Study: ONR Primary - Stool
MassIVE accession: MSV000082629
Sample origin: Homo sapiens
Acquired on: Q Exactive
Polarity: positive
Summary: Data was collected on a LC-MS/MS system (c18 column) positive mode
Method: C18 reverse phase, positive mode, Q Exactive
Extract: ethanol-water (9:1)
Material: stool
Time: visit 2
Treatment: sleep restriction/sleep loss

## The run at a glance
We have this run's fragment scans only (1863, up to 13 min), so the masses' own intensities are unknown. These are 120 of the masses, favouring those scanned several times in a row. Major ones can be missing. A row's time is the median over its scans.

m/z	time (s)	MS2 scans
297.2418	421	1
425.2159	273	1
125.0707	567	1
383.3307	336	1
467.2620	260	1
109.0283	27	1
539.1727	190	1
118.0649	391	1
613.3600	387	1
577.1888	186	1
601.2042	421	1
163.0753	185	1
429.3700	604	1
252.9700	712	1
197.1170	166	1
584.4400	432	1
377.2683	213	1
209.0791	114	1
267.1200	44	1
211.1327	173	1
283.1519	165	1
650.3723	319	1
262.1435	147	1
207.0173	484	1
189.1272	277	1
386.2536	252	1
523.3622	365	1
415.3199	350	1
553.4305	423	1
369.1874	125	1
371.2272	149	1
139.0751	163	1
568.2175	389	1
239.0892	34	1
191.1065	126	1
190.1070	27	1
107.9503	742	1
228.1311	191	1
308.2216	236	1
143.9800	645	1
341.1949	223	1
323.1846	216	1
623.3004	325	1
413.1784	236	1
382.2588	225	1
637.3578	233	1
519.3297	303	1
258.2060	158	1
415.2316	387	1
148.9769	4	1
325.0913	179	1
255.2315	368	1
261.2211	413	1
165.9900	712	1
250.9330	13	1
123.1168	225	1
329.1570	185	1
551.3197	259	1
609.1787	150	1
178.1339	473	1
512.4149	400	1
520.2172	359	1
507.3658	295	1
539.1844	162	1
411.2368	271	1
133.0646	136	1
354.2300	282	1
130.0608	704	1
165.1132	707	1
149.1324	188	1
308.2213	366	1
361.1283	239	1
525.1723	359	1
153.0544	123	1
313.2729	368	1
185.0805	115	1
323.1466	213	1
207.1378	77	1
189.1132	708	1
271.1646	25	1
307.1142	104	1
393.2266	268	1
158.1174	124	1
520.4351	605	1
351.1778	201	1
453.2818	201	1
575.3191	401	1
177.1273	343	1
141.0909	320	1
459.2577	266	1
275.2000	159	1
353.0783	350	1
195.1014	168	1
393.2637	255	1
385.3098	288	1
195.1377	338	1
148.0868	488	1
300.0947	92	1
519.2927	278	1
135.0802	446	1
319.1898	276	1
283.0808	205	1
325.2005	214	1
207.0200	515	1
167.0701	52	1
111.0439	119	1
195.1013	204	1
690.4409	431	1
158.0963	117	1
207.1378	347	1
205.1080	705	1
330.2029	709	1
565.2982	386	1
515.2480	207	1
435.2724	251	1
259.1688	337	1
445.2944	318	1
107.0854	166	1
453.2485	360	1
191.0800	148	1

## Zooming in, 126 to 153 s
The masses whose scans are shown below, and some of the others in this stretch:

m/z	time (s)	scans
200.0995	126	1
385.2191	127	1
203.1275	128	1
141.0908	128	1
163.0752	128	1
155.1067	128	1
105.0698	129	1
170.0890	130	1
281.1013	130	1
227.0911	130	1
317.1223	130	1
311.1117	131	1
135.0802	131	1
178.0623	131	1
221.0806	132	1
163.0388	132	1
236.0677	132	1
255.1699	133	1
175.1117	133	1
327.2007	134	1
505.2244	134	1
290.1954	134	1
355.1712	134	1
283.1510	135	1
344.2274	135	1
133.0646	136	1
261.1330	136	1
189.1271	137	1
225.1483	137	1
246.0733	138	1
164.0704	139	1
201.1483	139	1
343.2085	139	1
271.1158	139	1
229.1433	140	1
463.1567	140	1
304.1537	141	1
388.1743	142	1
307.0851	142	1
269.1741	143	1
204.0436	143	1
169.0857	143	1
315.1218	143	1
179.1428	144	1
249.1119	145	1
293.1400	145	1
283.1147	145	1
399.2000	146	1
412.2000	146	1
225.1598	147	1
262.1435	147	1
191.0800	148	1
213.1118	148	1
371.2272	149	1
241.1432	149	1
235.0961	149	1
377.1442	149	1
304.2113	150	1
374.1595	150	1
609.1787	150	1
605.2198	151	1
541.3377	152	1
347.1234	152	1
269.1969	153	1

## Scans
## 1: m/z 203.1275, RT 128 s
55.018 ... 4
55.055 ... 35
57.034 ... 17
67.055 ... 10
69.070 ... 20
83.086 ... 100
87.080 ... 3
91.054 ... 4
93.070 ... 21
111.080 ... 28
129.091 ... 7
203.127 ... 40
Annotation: Composition C10H19O4+; not identified further.
Candidates, with the chance of each:
0.11 O=C(CCCCCCO)OCC(O)CO as [M+H-H2O]+ (in silico)
0.04 2,3-dihydroxypropyl hept-4-enoate, CCC=CCCC(=O)OCC(O)CO as [M+H]+
0.85 something else

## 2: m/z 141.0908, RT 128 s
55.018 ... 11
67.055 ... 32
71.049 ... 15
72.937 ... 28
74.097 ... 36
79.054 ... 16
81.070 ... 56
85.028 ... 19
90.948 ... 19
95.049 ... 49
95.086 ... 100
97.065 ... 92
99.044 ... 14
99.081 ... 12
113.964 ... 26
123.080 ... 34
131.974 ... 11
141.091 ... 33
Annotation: Likely formula C8H12O2 ([M+H]+, ion C8H13O2+).

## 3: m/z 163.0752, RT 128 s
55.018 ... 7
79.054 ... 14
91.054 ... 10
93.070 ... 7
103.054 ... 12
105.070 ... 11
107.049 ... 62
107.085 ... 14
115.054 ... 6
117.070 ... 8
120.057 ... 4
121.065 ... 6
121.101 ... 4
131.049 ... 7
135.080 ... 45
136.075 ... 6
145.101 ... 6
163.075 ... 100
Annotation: Composition C10H11O2+; not identified further.

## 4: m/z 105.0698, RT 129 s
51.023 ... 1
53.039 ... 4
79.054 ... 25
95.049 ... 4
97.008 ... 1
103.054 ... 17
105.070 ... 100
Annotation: Composition C8H9+; not identified further.

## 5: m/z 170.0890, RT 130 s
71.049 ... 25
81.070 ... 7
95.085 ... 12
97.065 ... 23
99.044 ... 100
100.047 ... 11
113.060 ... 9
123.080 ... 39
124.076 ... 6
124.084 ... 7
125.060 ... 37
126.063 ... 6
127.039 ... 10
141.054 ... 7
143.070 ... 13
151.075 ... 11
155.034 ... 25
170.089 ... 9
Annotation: Low-mass fragments fit 95.085 C7H11+, 71.049 C4H7O+.

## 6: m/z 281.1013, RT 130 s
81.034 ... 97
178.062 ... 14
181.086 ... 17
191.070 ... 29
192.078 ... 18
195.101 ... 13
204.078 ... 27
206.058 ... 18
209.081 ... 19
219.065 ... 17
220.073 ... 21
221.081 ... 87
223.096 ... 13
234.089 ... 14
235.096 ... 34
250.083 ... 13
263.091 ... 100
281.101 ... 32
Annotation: Composition C14H17O6+; not identified further.

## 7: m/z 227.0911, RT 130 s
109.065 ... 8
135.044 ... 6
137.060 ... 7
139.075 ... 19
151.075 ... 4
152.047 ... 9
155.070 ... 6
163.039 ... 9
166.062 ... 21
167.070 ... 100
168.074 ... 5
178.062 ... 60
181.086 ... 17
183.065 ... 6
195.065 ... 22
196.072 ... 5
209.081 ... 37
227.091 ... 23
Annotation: Composition C11H15O5+; not identified further.

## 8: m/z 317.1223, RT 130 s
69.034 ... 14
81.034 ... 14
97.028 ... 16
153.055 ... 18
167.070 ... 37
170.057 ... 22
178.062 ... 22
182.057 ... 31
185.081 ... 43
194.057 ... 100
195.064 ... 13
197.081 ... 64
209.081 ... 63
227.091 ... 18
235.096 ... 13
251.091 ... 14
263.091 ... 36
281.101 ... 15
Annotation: Likely formula C14H20O8 ([M+H]+, ion C14H21O8+).

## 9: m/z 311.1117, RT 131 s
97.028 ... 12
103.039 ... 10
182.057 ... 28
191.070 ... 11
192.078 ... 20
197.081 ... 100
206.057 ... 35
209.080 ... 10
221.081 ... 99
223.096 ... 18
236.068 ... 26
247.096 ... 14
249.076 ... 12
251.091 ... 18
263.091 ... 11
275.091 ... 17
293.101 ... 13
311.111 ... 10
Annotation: Composition C15H19O7+; not identified further.

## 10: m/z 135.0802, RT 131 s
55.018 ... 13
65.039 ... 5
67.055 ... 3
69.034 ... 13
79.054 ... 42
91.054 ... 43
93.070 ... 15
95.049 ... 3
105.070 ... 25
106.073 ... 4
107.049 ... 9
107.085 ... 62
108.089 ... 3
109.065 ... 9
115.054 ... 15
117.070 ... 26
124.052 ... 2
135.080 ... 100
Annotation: Composition C9H11O+; not identified further.

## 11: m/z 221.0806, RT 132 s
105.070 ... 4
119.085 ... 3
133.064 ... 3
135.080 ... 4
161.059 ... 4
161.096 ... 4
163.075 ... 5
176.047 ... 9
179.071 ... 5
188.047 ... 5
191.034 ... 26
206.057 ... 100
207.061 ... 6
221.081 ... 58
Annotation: Composition C12H13O4+; not identified further.

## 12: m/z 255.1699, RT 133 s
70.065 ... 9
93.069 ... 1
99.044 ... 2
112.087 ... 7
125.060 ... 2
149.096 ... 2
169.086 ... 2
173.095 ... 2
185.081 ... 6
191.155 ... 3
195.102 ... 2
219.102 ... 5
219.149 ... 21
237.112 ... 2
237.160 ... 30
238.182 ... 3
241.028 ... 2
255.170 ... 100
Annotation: Composition C13H23N2O3+; not identified further.

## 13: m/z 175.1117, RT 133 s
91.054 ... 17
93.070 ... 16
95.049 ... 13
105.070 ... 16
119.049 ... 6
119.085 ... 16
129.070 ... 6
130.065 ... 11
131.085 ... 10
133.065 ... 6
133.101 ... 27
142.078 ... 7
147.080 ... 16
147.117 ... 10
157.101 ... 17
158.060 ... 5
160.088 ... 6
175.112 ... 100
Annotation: Level 4: C12H15O+.

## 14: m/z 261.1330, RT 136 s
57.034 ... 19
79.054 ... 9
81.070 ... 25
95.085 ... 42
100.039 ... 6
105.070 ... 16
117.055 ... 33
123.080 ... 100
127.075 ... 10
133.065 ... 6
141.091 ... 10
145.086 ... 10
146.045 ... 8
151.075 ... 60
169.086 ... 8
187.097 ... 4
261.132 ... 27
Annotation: Composition C12H21O6+; not identified further.

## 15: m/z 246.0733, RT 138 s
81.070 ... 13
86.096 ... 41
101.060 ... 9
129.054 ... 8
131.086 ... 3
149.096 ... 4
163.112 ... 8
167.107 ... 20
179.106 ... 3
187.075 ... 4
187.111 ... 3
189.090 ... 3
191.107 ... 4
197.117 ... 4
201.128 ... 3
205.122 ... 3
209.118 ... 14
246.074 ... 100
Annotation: Composition C11H13NNaO4+; not identified further. Another ion of the same compound would help confirm this.

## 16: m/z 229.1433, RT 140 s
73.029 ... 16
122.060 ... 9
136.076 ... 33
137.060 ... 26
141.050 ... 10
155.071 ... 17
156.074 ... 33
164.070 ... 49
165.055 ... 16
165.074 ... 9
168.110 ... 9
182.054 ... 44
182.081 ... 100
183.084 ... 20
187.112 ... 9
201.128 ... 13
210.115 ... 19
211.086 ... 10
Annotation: Tentative composition C12H21O4+. A better scan would help confirm this. Some main peaks are unassigned, so the spectrum may be mixed.

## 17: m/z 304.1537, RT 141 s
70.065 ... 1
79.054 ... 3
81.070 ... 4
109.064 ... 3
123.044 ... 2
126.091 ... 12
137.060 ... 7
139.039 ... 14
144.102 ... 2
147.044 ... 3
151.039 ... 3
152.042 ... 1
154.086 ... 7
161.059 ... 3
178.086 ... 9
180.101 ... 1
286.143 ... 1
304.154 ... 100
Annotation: Composition C17H22NO4+; not identified further.

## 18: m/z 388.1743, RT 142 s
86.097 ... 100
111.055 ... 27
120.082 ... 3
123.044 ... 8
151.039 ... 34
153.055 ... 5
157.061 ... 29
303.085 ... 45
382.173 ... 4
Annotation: Likely formula C21H25NO6 ([M+H]+, ion C21H26NO6+).
Candidates for C21H25NO6 [M+H]+, with the chance of each:
0.12 Oc1ccc(C2Oc3c(c(O)cc(O)c3CN3CCCCC3)CC2O)cc1O (in silico)
0.05 Oc1ccc(C2Oc3cc(O)c(CN4CCCCC4)c(O)c3CC2O)cc1O (in silico)
0.83 something else

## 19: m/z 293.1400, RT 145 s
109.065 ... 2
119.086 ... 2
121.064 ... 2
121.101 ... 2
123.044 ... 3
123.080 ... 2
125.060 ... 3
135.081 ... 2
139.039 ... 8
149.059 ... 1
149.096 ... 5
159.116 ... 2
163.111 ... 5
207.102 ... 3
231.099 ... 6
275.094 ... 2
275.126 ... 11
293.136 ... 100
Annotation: Low-mass fragments fit 163.111 C11H15O+, 149.096 C10H13O+, 139.039 C7H7O3+, 125.060 C7H9O2+, 109.065 C7H9O+.

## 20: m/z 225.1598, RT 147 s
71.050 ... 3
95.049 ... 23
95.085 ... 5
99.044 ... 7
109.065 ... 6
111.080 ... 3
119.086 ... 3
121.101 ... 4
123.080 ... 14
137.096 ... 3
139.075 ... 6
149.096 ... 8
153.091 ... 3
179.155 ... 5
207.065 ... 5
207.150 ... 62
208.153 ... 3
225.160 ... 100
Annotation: Likely formula C12H20N2O2 ([M+H]+, ion C12H21N2O2+).

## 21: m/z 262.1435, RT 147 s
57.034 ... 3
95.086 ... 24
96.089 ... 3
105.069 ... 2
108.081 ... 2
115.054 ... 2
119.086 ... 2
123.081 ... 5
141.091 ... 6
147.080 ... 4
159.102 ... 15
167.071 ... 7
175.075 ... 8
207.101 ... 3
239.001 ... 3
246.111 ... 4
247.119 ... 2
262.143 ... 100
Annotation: Composition C15H20NO3+; not identified further.

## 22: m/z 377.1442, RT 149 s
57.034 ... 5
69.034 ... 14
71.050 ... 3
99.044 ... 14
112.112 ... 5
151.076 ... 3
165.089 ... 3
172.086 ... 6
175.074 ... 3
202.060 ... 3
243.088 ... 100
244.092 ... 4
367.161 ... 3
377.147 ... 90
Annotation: [M+H]+ of C17H20N4O6. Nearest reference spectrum Riboflavin, Cc1cc2nc3c(=O)[nH]c(=O)nc-3n(CC(O)C(O)C(O)CO)c2cc1C; the fit is partial, so an isomer is as likely. Class: Organoheterocyclic compounds > Pteridines and derivatives.

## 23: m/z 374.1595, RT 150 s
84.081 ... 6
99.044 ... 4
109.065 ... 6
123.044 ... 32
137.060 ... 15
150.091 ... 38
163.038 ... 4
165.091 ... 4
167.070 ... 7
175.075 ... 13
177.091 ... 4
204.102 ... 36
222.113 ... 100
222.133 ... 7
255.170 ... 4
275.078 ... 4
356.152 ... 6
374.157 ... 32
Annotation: Likely formula C20H23NO6 ([M+H]+, ion C20H24NO6+). Class: Flavonoids.
Candidates for C20H23NO6 [M+H]+, with the chance of each:
0.08 Oc1ccc(C2Oc3cc(O)c(C4CCCCN4)c(O)c3CC2O)cc1O (in silico)
0.04 Oc1ccc(C2Oc3c(c(O)cc(O)c3C3CCCCN3)CC2O)cc1O (in silico)
0.88 something else

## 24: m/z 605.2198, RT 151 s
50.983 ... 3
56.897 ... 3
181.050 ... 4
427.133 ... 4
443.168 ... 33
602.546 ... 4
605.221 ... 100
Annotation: Composition C28H38NaO13+; not identified further.

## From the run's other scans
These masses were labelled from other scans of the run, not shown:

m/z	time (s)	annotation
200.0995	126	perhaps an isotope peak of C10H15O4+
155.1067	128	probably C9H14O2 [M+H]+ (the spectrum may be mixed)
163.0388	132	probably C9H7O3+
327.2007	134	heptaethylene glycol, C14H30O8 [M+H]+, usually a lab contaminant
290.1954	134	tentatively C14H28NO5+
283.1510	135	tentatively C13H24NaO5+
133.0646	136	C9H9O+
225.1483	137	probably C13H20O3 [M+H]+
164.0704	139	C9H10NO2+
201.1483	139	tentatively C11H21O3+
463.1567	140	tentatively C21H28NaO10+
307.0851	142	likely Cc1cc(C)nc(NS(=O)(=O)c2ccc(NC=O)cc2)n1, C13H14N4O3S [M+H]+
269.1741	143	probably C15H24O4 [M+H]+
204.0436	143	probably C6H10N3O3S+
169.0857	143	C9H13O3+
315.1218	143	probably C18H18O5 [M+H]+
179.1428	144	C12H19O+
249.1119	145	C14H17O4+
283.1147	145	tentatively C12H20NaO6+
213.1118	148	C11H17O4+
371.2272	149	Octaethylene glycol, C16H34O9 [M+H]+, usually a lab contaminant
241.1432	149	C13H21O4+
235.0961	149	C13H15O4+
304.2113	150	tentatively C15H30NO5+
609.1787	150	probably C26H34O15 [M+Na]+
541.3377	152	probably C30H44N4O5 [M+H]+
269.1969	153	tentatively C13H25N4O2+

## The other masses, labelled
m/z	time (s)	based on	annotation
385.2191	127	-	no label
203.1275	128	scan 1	C10H19O4+
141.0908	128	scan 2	probably C8H12O2 [M+H]+
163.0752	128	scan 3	C10H11O2+
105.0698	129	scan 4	C8H9+
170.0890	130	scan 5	no label
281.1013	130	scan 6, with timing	probably [M+H-2H2O]+ of the molecule that gives 317.1223 (C14H20O8)
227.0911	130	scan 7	C11H15O5+
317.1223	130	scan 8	probably C14H20O8 [M+H]+
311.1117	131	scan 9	C15H19O7+
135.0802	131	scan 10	C9H11O+
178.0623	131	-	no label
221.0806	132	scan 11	C12H13O4+
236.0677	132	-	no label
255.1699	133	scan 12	C13H23N2O3+
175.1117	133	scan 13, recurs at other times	C12H15O+ (perhaps background, or a peak's tail)
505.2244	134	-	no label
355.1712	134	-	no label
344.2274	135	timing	probably [M+NH4]+ of the molecule that gives 327.2007 (heptaethylene glycol), usually a lab contaminant
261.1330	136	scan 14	C12H21O6+
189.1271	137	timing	probably [M+H-2H2O]+ of the molecule that gives 225.1483 (C13H20O3)
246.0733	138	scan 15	probably C11H13NNaO4+
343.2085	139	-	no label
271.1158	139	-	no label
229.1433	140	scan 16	tentatively C12H21O4+ (the spectrum may be mixed)
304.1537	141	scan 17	C17H22NO4+
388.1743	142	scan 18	probably C21H25NO6 [M+H]+
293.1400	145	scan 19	no label
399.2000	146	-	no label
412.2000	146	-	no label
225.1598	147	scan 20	probably C12H20N2O2 [M+H]+
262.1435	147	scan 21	C15H20NO3+
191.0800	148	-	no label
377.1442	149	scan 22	tentatively Riboflavin or an isomer, C17H20N4O6 [M+H]+
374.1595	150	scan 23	probably C20H23NO6 [M+H]+
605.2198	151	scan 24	C28H38NaO13+
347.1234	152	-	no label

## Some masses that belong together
- At 130 s, 2 masses probably come from one molecule, C14H20O8: 317.1223 [M+H]+ and 281.1013 [M+H-2H2O]+.
- At 134 s, 2 masses probably come from one molecule, heptaethylene glycol (C14H30O8), usually a lab contaminant: 327.2007 [M+H]+ and 344.2274 [M+NH4]+.
- At 137 s, 2 masses probably come from one molecule, C13H20O3: 225.1483 [M+H]+ and 189.1271 [M+H-2H2O]+.